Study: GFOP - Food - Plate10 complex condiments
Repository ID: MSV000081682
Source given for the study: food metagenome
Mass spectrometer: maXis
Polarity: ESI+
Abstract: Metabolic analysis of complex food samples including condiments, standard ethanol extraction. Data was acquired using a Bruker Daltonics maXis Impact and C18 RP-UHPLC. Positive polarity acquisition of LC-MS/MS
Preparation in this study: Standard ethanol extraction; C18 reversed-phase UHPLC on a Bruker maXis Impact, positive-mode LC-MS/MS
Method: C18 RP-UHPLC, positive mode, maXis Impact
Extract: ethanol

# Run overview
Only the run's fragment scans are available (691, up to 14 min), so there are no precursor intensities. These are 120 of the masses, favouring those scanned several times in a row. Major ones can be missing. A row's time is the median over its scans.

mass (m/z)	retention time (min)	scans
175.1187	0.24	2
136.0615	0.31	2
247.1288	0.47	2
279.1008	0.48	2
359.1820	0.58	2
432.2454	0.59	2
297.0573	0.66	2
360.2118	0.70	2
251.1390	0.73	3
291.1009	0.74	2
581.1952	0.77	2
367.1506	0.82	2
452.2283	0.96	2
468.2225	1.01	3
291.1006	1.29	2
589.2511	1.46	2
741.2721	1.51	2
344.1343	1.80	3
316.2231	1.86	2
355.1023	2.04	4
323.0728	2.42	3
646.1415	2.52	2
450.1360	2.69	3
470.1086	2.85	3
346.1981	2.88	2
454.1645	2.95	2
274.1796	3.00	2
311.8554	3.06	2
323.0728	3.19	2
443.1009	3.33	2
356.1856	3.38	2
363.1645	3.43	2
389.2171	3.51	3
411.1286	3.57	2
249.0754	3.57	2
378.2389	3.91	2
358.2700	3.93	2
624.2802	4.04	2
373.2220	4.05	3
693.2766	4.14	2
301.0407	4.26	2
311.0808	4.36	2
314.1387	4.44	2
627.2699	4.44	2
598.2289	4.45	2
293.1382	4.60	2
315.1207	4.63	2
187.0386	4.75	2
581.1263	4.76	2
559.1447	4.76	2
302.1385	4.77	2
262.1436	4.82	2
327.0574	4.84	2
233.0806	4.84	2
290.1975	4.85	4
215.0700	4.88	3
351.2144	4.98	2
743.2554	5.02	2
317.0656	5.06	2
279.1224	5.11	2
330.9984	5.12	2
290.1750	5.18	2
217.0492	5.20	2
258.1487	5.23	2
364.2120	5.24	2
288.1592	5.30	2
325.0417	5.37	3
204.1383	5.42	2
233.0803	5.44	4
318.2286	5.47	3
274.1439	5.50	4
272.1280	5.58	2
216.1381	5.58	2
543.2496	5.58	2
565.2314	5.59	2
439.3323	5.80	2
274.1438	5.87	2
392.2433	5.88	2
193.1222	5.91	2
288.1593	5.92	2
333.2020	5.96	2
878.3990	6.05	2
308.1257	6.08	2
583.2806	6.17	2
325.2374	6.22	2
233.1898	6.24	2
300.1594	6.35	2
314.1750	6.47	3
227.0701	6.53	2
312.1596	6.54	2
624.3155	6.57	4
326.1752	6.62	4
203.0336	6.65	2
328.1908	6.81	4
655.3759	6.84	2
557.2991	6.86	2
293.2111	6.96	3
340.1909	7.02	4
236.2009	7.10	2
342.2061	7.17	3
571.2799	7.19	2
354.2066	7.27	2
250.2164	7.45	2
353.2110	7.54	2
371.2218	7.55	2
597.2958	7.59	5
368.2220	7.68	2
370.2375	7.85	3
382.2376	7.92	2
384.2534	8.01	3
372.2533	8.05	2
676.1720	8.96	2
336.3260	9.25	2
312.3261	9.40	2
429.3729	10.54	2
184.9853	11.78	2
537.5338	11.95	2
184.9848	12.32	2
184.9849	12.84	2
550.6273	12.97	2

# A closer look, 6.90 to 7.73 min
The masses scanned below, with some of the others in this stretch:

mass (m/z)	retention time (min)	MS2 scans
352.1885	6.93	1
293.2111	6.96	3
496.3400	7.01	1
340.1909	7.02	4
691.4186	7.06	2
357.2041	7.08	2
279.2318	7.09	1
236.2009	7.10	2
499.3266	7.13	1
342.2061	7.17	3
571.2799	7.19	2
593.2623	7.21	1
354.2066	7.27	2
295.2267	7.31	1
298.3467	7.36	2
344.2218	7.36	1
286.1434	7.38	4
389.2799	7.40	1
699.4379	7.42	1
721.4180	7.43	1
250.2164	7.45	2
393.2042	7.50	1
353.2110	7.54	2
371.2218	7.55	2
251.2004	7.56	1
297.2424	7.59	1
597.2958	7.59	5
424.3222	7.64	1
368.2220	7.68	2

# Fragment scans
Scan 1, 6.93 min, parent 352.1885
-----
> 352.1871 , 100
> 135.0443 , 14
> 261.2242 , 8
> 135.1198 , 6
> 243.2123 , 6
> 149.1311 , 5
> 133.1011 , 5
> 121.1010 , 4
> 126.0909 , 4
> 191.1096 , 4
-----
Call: Composition C20H27NNaO3+; not identified further. This ion alone may not settle the call.

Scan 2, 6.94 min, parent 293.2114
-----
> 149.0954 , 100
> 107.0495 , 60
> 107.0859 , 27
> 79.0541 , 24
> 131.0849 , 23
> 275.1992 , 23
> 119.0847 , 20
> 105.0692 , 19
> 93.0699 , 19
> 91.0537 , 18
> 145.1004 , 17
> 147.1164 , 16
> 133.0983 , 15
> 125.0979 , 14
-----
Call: C18H29O3+; most likely C18H28O3 as [M+H]+. No structure assigned. (p = 0.74).
Peaks: 79.0541 C6H7+ | 91.0537 C7H7+ | 93.0699 C7H9+ | 105.0692 C8H9+ | 107.0495 C7H7O+ | 107.0859 C8H11+ | 119.0847 C9H11+ | 131.0849 C10H11+ | 145.1004 C11H13+ | 147.1164 C11H15+ | 149.0954 C10H13O+ | 275.1992 C18H27O2+ (loss of H2O)

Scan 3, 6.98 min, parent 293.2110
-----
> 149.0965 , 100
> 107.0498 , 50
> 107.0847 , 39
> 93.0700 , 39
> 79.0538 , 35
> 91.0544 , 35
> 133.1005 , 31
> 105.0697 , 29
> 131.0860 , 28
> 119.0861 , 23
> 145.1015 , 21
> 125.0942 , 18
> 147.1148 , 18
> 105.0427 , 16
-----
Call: C18H29O3+; most likely C18H28O3 as [M+H]+. No structure assigned. (p = 0.74).
Peaks: 79.0538 C6H7+ | 91.0544 C7H7+ | 93.0700 C7H9+ | 105.0697 C8H9+ | 107.0498 C7H7O+ | 107.0847 C8H11+ | 119.0861 C9H11+ | 131.0860 C10H11+ | 133.1005 C10H13+ | 145.1015 C11H13+ | 149.0965 C10H13O+

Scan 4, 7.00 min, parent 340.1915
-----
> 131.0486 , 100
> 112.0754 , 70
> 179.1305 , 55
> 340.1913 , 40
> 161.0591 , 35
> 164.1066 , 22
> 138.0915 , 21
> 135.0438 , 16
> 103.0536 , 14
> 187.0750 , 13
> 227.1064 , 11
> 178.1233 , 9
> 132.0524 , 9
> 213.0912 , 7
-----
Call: Composition C21H26NO3+; not identified further. (p = 0.99).
Peaks: 103.0536 C8H7+ | 112.0754 C6H10NO+ | 131.0486 C9H7O+ | 135.0438 C8H7O2+ | 138.0915 C8H12NO+ | 161.0591 C10H9O2+ | 164.1066 C10H14NO+ | 179.1305 C11H17NO+• | 187.0750 C12H11O2+ | 213.0912 C14H13O2+ | 227.1064 C15H15O2+ | 340.1913 C21H26NO3+ precursor

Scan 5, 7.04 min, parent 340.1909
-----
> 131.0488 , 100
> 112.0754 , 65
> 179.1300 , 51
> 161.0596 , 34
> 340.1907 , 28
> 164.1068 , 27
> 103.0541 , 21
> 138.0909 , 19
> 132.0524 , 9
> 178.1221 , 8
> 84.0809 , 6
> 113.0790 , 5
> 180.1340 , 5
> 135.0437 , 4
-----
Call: Composition C21H26NO3+; not identified further. (p = 0.99). Likely class: Benzodioxoles.
Peaks: 84.0809 C5H10N+ | 103.0541 C8H7+ | 112.0754 C6H10NO+ | 131.0488 C9H7O+ | 135.0437 C8H7O2+ | 138.0909 C8H12NO+ | 161.0596 C10H9O2+ | 164.1068 C10H14NO+ | 178.1221 C11H16NO+ | 179.1300 C11H17NO+• | 340.1907 C21H26NO3+ precursor

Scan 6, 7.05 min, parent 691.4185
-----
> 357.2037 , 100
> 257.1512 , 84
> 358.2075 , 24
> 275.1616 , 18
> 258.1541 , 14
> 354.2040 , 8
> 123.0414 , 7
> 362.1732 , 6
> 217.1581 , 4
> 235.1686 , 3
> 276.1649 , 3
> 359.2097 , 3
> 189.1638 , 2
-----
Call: Ion formula probably C40H60NaO8+. (p = 0.82).
Peaks: 123.0414 C5H8NaO2+ | 257.1512 C15H22NaO2+ | 275.1616 C15H24NaO3+ | 357.2037 C20H30NaO4+

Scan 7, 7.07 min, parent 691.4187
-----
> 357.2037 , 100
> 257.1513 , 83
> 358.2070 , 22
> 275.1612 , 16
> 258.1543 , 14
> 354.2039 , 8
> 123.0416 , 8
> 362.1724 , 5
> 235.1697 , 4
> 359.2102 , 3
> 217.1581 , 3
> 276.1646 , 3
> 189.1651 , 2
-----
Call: Ion formula probably C40H60NaO8+. (p = 0.82).
Peaks: 123.0416 C5H8NaO2+ | 257.1513 C15H22NaO2+ | 275.1612 C15H24NaO3+ | 357.2037 C20H30NaO4+

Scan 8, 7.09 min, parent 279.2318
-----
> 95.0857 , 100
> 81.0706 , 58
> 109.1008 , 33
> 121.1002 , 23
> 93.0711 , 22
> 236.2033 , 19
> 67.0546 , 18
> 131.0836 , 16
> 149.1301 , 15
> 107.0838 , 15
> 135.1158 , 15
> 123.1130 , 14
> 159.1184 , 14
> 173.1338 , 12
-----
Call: Composition C18H31O2+; not identified further. (p = 0.98). Likely class: Fatty Acyls. This scan alone may not settle the call.
Peaks: 67.0546 C5H7+ | 81.0706 C6H9+ | 95.0857 C7H11+ | 109.1008 C8H13+ | 121.1002 C9H13+ | 135.1158 C10H15+

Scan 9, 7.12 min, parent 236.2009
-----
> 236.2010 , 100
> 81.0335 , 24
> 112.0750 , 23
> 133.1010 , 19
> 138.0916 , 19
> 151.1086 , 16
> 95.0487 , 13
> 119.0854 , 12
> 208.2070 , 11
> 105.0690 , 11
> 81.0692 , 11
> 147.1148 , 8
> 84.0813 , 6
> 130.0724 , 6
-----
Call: Probably FA 10:2 amide of piperidine, C15H25NO, as [M+H]+. (p = 0.73).
Peaks: 81.0335 C5H5O+ | 81.0692 C6H9+ | 84.0813 C5H10N+ | 95.0487 C6H7O+ | 105.0690 C8H9+ | 112.0750 C6H10NO+ | 119.0854 C9H11+ | 133.1010 C10H13+ | 138.0916 C8H12NO+ (loss of C7H14) | 236.2010 C15H26NO+ precursor

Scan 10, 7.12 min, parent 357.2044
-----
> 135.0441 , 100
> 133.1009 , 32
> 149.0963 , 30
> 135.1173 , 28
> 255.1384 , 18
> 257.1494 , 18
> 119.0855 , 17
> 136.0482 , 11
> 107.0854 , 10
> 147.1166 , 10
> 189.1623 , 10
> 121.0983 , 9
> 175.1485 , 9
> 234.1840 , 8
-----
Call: C20H30NaO4+; most likely C20H30O4 as [M+Na]+. No structure assigned. This scan alone may not settle the call. (p = 0.76).
Structure candidates for C20H30O4 [M+Na]+, most likely first: Crispanone, CC=C(C)C(=O)OC1C=C(C)CCC2(O)C(C(C)C)CC(=O)C12C 0.13 | Lapidine, CC=C(C)C(=O)OC1CC(C)=CC(=O)C2(C)CCC(O)(C(C)C)C12 0.06 | something else 0.81
Peaks: 107.0854 C8H11+ | 119.0855 C9H11+ | 133.1009 C10H13+ | 135.0441 C8H7O2+ | 135.1173 C10H15+ | 147.1166 C11H15+ | 149.0963 C10H13O+ | 175.1485 C13H19+

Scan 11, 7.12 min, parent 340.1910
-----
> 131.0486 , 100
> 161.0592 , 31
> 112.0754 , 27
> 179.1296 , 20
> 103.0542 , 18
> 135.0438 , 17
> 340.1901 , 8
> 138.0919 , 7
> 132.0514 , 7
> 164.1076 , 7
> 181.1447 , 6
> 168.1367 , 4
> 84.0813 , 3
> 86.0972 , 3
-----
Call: Composition C21H26NO3+; not identified further. (p = 0.99).
Peaks: 103.0542 C8H7+ | 112.0754 C6H10NO+ | 131.0486 C9H7O+ | 135.0438 C8H7O2+ | 138.0919 C8H12NO+ | 161.0592 C10H9O2+ | 164.1076 C10H14NO+ | 179.1296 C11H17NO+• | 340.1901 C21H26NO3+ precursor

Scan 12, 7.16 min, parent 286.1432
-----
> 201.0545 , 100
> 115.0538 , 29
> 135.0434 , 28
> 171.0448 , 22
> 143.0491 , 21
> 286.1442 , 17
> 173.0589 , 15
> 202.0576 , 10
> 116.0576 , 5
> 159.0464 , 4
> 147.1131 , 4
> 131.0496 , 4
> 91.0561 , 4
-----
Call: C17H19NO3, seen as [M+H]+. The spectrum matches Piperine, O=C(C=CC=Cc1ccc2c(c1)OCO2)N1CCCCC1 (MSI level 2). Regioisomers cannot be ruled out by MS2.
Peaks: 115.0538 C9H7+ | 135.0434 C8H7O2+ | 143.0491 C10H7O+ | 173.0589 C11H9O2+ (piece *C=CC=Cc1ccc2c(c1)OCO2) | 201.0545 C12H9O3+ (piece *C(=O)C=CC=Cc1ccc2c(c1)OCO2) | 286.1442 C17H20NO3+ precursor

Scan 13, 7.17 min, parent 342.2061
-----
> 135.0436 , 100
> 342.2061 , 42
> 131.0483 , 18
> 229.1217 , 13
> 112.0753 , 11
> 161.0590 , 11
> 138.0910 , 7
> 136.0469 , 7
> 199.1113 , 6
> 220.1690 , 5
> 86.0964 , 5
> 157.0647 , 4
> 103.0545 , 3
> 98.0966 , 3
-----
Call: [M+H]+ of Pipernonaline (C21H27NO3); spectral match. C(=CCCCCC=Cc1ccc2c(c1)OCO2)C(=O)N1CCCCC1.
Peaks: 86.0964 C5H12N+ (piece *N1CCCCC1) | 98.0966 C6H12N+ | 103.0545 C8H7+ | 112.0753 C6H10NO+ (piece *C(=O)N1CCCCC1) | 131.0483 C9H7O+ | 135.0436 C8H7O2+ | 138.0910 C8H12NO+ (piece *C=CC(=O)N1CCCCC1) | 157.0647 C11H9O+ | 161.0590 C10H9O2+ (piece *CC=Cc1ccc2c(c1)OCO2) | 199.1113 C14H15O+ | 220.1690 C14H22NO+ (piece *C=CCCCCC=CC(=O)N1CCCCC1) | 229.1217 C15H17O2+ (piece *C=CCCCCC=Cc1ccc2c(c1)OCO2) | 342.2061 C21H28NO3+ precursor

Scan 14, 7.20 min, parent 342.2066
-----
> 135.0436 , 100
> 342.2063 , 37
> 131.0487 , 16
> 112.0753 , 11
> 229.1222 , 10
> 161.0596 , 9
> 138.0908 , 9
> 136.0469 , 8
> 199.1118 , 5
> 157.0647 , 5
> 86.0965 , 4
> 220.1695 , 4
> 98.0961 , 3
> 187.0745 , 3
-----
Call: Neutral formula C21H27NO3 ([M+H]+); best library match Pipernonaline, SMILES O=C(C=CCCCCC=Cc1ccc2c(c1)OCO2)N1CCCCC1. Compound class: Organoheterocyclic compounds / Benzodioxoles.
Peaks: 86.0965 C5H12N+ (piece *N1CCCCC1) | 98.0961 C6H12N+ | 112.0753 C6H10NO+ (piece *C(=O)N1CCCCC1) | 131.0487 C9H7O+ | 135.0436 C8H7O2+ | 138.0908 C8H12NO+ (piece *C=CC(=O)N1CCCCC1) | 157.0647 C11H9O+ | 161.0596 C10H9O2+ (piece *CC=Cc1ccc2c(c1)OCO2) | 187.0745 C12H11O2+ | 199.1118 C14H15O+ | 220.1695 C14H22NO+ (piece *C=CCCCCC=CC(=O)N1CCCCC1) | 229.1222 C15H17O2+ (piece *C=CCCCCC=Cc1ccc2c(c1)OCO2) | 342.2063 C21H28NO3+ precursor

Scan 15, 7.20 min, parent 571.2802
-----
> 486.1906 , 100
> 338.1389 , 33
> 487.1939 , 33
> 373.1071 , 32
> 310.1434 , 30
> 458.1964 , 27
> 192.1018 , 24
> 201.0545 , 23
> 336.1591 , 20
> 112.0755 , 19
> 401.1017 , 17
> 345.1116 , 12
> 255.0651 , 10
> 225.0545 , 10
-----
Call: [M+H]+ of C34H38N2O6; a weak lead is O=C(C1C=CC(c2ccc3c(c2)OCO3)C(C=Cc2ccc3c(c2)OCO3)C1C(=O)N1CCCCC1)N1CCCCC1 or something close to it. (p = 0.51).
Structure candidates for C34H38N2O6 [M+H]+, most likely first: O=C(C1C=CC(c2ccc3c(c2)OCO3)C(C=Cc2ccc3c(c2)OCO3)C1C(=O)N1CCCCC1)N1CCCCC1 0.29 | O=C(C1C=CC(c2ccc3c(c2)OCO3)C(C(=O)N2CCCCC2)C1C=Cc1ccc2c(c1)OCO2)N1CCCCC1 0.13 | Pipercyclobutanamide A(rel), O=C(C=CC1C(C=Cc2ccc3c(c2)OCO3)C(C(=O)N2CCCCC2)C1c1ccc2c(c1)OCO2)N1CCCCC1 0.05 | O=C(C=CC1C(c2ccc3c(c2)OCO3)C=CC(C(=O)N2CCCCC2)C1c1ccc2c(c1)OCO2)N1CCCCC1 0.05 | O=C(C1C(C=Cc2ccc3c(c2)OCO3)C(C=Cc2ccc3c(c2)OCO3)C1C(=O)N1CCCCC1)N1CCCCC1 0.03 | something else 0.45
Peaks: 112.0755 C6H10NO+ | 192.1018 C11H14NO2+ | 201.0545 C12H9O3+ | 225.0545 C14H9O3+ | 255.0651 C15H11O4+ | 310.1434 C19H20NO3+ | 336.1591 C21H22NO3+ | 338.1389 C20H20NO4+ | 345.1116 C22H17O4+ | 373.1071 C23H17O5+ | 401.1017 C24H17O6+ | 458.1964 C28H28NO5+ | 486.1906 C29H28NO6+ (loss of C5H11N)

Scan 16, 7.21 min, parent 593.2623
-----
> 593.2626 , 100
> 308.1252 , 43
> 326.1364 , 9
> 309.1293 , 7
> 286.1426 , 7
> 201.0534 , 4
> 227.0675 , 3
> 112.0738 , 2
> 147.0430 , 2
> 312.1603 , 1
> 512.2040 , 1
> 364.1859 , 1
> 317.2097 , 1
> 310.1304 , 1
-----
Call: Appears at about the same time as scan 15, and the two masses fit one molecule, C34H38N2O6, as [M+H]+ there and [M+Na]+ here. That would make the ion C34H38N2NaO6+.
Peaks: 112.0738 C4H11NNaO+ | 201.0534 C12H9O3+ | 227.0675 C12H12NaO3+ | 286.1426 C17H20NO3+ | 308.1252 C17H19NNaO3+ | 326.1364 C17H21NNaO4+ | 593.2626 C34H38N2NaO6+ precursor

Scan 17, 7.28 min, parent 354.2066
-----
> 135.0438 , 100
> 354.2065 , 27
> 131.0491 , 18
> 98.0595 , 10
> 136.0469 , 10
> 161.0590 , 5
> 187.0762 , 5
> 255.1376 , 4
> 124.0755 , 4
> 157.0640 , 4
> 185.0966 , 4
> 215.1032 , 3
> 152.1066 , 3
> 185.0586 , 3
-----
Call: Composition C22H28NO3+; not identified further. (p = 1.00). Likely class: Benzodioxoles.
Peaks: 98.0595 C5H8NO+ | 124.0755 C7H10NO+ | 131.0491 C9H7O+ | 135.0438 C8H7O2+ | 161.0590 C10H9O2+ | 255.1376 C17H19O2+ (loss of C5H9NO) | 354.2065 C22H28NO3+ precursor

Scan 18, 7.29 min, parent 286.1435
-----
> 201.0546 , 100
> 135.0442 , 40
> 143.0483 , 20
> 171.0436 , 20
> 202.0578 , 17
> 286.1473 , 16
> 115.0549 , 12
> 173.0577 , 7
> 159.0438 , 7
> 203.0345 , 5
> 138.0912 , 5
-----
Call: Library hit: Piperine; C17H19NO3; [M+H]+; O=C(C=CC=Cc1ccc2c(c1)OCO2)N1CCCCC1. Compound class: Alkaloids and derivatives.
Peaks: 115.0549 C9H7+ | 135.0442 C8H7O2+ | 143.0483 C10H7O+ | 159.0438 C10H7O2+ | 171.0436 C11H7O2+ | 201.0546 C12H9O3+ (piece *C(=O)C=CC=Cc1ccc2c(c1)OCO2)

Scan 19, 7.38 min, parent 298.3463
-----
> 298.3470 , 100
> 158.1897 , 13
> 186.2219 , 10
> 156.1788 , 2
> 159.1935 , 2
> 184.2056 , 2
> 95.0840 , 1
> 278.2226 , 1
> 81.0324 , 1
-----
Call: Composition C20H44N+; not identified further. (p = 1.00). Likely class: Organonitrogen compounds.
Peaks: 158.1897 C10H24N+ | 184.2056 C12H26N+ | 186.2219 C12H28N+ | 298.3470 C20H44N+ precursor

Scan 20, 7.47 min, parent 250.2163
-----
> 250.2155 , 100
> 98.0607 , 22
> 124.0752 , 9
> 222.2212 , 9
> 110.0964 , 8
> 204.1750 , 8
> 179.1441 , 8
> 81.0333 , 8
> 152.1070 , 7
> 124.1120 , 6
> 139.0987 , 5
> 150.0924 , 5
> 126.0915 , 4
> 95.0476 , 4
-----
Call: A weak lead: FA 12:2 amide of pyrrolidine, C16H27NO, [M+H]+. (p = 0.67).
Peaks: 81.0333 C5H5O+ | 98.0607 C5H8NO+ | 110.0964 C7H12N+ | 124.0752 C7H10NO+ | 124.1120 C8H14N+ | 126.0915 C7H12NO+ | 152.1070 C9H14NO+ (loss of C7H14) | 204.1750 C14H22N+ (loss of C2H6O) | 222.2212 C15H28N+ (loss of CO) | 250.2155 C16H28NO+ precursor

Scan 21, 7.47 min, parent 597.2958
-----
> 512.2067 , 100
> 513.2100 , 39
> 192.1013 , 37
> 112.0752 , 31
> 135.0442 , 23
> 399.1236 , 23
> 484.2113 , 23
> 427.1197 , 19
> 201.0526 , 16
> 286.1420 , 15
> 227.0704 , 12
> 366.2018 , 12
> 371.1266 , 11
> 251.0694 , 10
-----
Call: C36H41N2O6+; most likely C36H40N2O6 as [M+H]+. No structure assigned. (p = 0.97). Likely class: Benzodioxoles.
Peaks: 112.0752 C6H10NO+ | 135.0442 C8H7O2+ | 192.1013 C11H14NO2+ | 227.0704 C14H11O3+ | 251.0694 C16H11O3+ | 366.2018 C20H30O6+• | 371.1266 C24H19O4+ | 484.2113 C30H30NO5+ | 512.2067 C31H30NO6+ (loss of C5H11N)

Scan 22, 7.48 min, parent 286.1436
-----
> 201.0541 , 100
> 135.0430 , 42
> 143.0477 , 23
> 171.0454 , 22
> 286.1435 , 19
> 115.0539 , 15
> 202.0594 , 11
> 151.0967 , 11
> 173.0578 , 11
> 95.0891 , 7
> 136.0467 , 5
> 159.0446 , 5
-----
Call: Neutral formula C17H19NO3 ([M+H]+); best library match Piperine, SMILES C(=O)(C=CC=Cc1ccc2c(c1)OCO2)N1CCCCC1. Class: Alkaloids and derivatives.
Peaks: 115.0539 C9H7+ | 135.0430 C8H7O2+ | 159.0446 C10H7O2+ | 201.0541 C12H9O3+ (piece *C(=O)C=CC=Cc1ccc2c(c1)OCO2) | 286.1435 C17H20NO3+ precursor

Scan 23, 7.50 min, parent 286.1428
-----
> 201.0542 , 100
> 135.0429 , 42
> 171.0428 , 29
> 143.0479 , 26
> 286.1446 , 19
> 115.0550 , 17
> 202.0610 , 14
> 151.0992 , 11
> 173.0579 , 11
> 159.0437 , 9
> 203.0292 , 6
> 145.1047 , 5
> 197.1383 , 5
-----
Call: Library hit: Piperine; C17H19NO3; [M+H]+; O=C(C=CC=Cc1ccc2c(c1)OCO2)N1CCCCC1.
Peaks: 135.0429 C8H7O2+ | 143.0479 C10H7O+ | 151.0992 C9H13NO+• | 159.0437 C10H7O2+ | 171.0428 C11H7O2+ | 201.0542 C12H9O3+ (piece *C(=O)C=CC=Cc1ccc2c(c1)OCO2) | 286.1446 C17H20NO3+ precursor

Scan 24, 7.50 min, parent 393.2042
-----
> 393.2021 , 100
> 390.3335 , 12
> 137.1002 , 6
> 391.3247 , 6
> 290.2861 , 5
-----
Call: Ion formula probably C23H30NaO4+. This ion alone may not settle the call.

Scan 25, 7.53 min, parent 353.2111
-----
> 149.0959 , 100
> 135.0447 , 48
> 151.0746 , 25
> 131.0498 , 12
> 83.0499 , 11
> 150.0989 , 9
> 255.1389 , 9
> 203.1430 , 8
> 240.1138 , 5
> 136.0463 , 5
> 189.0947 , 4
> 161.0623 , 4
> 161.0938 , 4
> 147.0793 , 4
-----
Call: Ion formula probably C23H29O3+. (p = 0.70).
Peaks: 83.0499 C5H7O+ | 131.0498 C9H7O+ | 135.0447 C8H7O2+ | 149.0959 C10H13O+ | 151.0746 C9H11O2+ | 203.1430 C14H19O+

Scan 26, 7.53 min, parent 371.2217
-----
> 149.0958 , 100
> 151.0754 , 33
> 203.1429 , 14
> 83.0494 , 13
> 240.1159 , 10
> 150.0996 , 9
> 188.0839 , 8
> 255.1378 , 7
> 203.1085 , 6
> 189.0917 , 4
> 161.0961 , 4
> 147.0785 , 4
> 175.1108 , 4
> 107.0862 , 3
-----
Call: Ion formula probably C23H31O4+. (p = 0.70).
Peaks: 83.0494 C5H7O+ | 149.0958 C10H13O+ | 151.0754 C9H11O2+ | 203.1429 C14H19O+ | 255.1378 C17H19O2+

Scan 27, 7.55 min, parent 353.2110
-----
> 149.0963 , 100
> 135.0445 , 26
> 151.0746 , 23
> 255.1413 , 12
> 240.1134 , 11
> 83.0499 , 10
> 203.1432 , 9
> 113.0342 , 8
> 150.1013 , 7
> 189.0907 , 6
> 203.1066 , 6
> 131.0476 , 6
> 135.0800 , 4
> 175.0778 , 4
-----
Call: Ion formula probably C23H29O3+. (p = 0.70).
Peaks: 83.0499 C5H7O+ | 135.0445 C8H7O2+ | 135.0800 C9H11O+ | 149.0963 C10H13O+ | 151.0746 C9H11O2+ | 189.0907 C12H13O2+ | 203.1066 C13H15O2+ | 203.1432 C14H19O+ | 240.1134 C16H16O2+•

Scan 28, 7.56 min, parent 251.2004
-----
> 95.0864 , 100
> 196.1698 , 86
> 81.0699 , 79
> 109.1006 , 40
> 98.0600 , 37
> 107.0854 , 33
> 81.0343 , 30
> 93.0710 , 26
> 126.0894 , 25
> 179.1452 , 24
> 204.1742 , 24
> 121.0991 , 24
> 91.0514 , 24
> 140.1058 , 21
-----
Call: Composition C16H27O2+; not identified further.

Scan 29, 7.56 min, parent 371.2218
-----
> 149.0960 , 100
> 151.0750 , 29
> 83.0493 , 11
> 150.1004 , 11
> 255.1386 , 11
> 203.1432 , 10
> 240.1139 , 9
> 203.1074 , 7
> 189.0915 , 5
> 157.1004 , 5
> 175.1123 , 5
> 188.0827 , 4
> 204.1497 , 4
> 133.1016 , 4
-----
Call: Ion formula probably C23H31O4+. (p = 0.70).
Peaks: 83.0493 C5H7O+ | 149.0960 C10H13O+ | 151.0750 C9H11O2+ | 157.1004 C12H13+ | 175.1123 C12H15O+ | 189.0915 C12H13O2+ | 203.1432 C14H19O+

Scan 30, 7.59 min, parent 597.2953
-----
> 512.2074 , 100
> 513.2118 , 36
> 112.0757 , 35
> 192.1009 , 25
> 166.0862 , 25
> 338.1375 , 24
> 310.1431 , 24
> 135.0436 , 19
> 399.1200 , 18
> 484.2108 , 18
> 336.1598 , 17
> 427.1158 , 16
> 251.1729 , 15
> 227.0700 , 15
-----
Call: C36H41N2O6+; most likely C36H40N2O6 as [M+H]+. No structure assigned. (p = 0.96). Likely class: Benzodioxoles.
Peaks: 112.0757 C6H10NO+ | 135.0436 C8H7O2+ | 166.0862 C9H12NO2+ | 192.1009 C11H14NO2+ | 227.0700 C14H11O3+ | 310.1431 C19H20NO3+ | 336.1598 C21H22NO3+ | 338.1375 C20H20NO4+ | 427.1158 C26H19O6+ | 484.2108 C30H30NO5+

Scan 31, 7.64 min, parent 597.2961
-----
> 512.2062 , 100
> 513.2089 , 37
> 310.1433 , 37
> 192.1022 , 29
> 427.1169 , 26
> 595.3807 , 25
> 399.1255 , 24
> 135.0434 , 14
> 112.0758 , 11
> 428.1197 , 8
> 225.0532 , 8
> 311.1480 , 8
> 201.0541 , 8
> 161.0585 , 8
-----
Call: C36H41N2O6+; most likely C36H40N2O6 as [M+H]+. No structure assigned. (p = 0.98). Likely class: Benzodioxoles.
Peaks: 112.0758 C6H10NO+ | 135.0434 C8H7O2+ | 161.0585 C10H9O2+ | 192.1022 C11H14NO2+ | 201.0541 C12H9O3+ | 225.0532 C14H9O3+ | 310.1433 C19H20NO3+ | 427.1169 C26H19O6+ | 512.2062 C31H30NO6+ (loss of C5H11N)

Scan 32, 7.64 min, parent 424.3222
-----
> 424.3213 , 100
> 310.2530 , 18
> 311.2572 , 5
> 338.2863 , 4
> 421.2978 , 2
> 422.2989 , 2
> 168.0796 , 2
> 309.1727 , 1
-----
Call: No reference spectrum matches. Ranked ion formulas (unconfirmed): C28H42NO2+ 0.11.

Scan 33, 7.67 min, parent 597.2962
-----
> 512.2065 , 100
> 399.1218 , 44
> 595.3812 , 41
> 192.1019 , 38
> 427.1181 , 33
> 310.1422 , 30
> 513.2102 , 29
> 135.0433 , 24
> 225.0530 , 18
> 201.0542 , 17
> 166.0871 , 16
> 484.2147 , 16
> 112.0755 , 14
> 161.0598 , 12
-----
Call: C36H41N2O6+; most likely C36H40N2O6 as [M+H]+. No structure assigned. (p = 0.73).
Structure candidates for C36H40N2O6 [M+H]+, most likely first: O=C(C1C(C=CC=Cc2ccc3c(c2)OCO3)C(C=Cc2ccc3c(c2)OCO3)C1C(=O)N1CCCCC1)N1CCCCC1 0.26 | something else 0.74
Peaks: 112.0755 C6H10NO+ | 135.0433 C8H7O2+ | 161.0598 C10H9O2+ | 192.1019 C11H14NO2+ | 201.0542 C12H9O3+ | 310.1422 C19H20NO3+ | 399.1218 C25H19O5+ | 427.1181 C26H19O6+ | 484.2147 C33H28N2O2+• | 512.2065 C31H30NO6+ (loss of C5H11N)

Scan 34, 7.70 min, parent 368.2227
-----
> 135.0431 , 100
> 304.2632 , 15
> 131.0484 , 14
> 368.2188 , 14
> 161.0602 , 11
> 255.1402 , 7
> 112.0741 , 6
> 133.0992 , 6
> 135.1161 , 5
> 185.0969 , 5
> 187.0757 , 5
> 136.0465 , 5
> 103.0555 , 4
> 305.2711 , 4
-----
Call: Composition C23H30NO3+; not identified further. (p = 0.99).
Peaks: 131.0484 C9H7O+ | 135.0431 C8H7O2+ | 135.1161 C10H15+ | 161.0602 C10H9O2+ | 187.0757 C12H11O2+ | 368.2188 C23H30NO3+ precursor

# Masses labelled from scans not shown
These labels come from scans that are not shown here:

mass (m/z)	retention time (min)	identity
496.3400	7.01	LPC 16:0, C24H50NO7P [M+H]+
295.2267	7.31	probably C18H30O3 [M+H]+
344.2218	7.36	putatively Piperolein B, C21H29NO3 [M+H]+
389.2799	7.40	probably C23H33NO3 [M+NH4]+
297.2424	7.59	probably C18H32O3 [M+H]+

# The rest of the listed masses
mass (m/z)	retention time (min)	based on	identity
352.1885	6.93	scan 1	probably C20H27NNaO3+
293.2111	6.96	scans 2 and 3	probably C18H28O3 [M+H]+
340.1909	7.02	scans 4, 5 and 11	C21H26NO3+
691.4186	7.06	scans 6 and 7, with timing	probably [2M+Na]+ of the molecule that gives 357.2041 (C20H30O4)
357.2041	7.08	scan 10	probably C20H30O4 [M+Na]+
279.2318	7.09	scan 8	probably C18H31O2+
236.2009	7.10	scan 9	likely FA 10:2 amide of piperidine, C15H25NO [M+H]+
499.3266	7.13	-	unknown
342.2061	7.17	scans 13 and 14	putatively Pipernonaline, C21H27NO3 [M+H]+
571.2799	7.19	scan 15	tentatively O=C(C1C=CC(c2ccc3c(c2)OCO3)C(C=Cc2ccc3c(c2)OCO3)C1C(=O)N1CCCCC1)N1CCCCC1 or an isomer, C34H38N2O6 [M+H]+
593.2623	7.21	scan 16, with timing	probably [M+Na]+ of the molecule that gives 571.2799 (C34H38N2O6)
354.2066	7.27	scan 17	C22H28NO3+
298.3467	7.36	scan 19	C20H44N+
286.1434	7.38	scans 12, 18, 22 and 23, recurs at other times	putatively Piperine, C17H19NO3 [M+H]+ (perhaps background, or a peak's tail)
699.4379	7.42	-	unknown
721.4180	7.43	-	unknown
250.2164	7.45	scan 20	tentatively FA 12:2 amide of pyrrolidine, C16H27NO [M+H]+
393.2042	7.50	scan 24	tentatively C23H30NaO4+
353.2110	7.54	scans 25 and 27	tentatively C23H29O3+
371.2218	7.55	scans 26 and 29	tentatively C23H31O4+
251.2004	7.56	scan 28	probably C16H27O2+
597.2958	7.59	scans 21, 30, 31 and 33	probably C36H40N2O6 [M+H]+
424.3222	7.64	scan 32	unknown
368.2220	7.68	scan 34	C23H30NO3+

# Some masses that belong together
- At 7.08 min, 2 masses probably come from one molecule, C20H30O4: 357.2041 [M+Na]+ and 691.4186 [2M+Na]+.
- At 7.19 min, 2 masses probably come from one molecule, tentatively O=C(C1C=CC(c2ccc3c(c2)OCO3)C(C=Cc2ccc3c(c2)OCO3)C1C(=O)N1CCCCC1)N1CCCCC1 or an isomer (C34H38N2O6): 571.2799 [M+H]+ and 593.2623 [M+Na]+.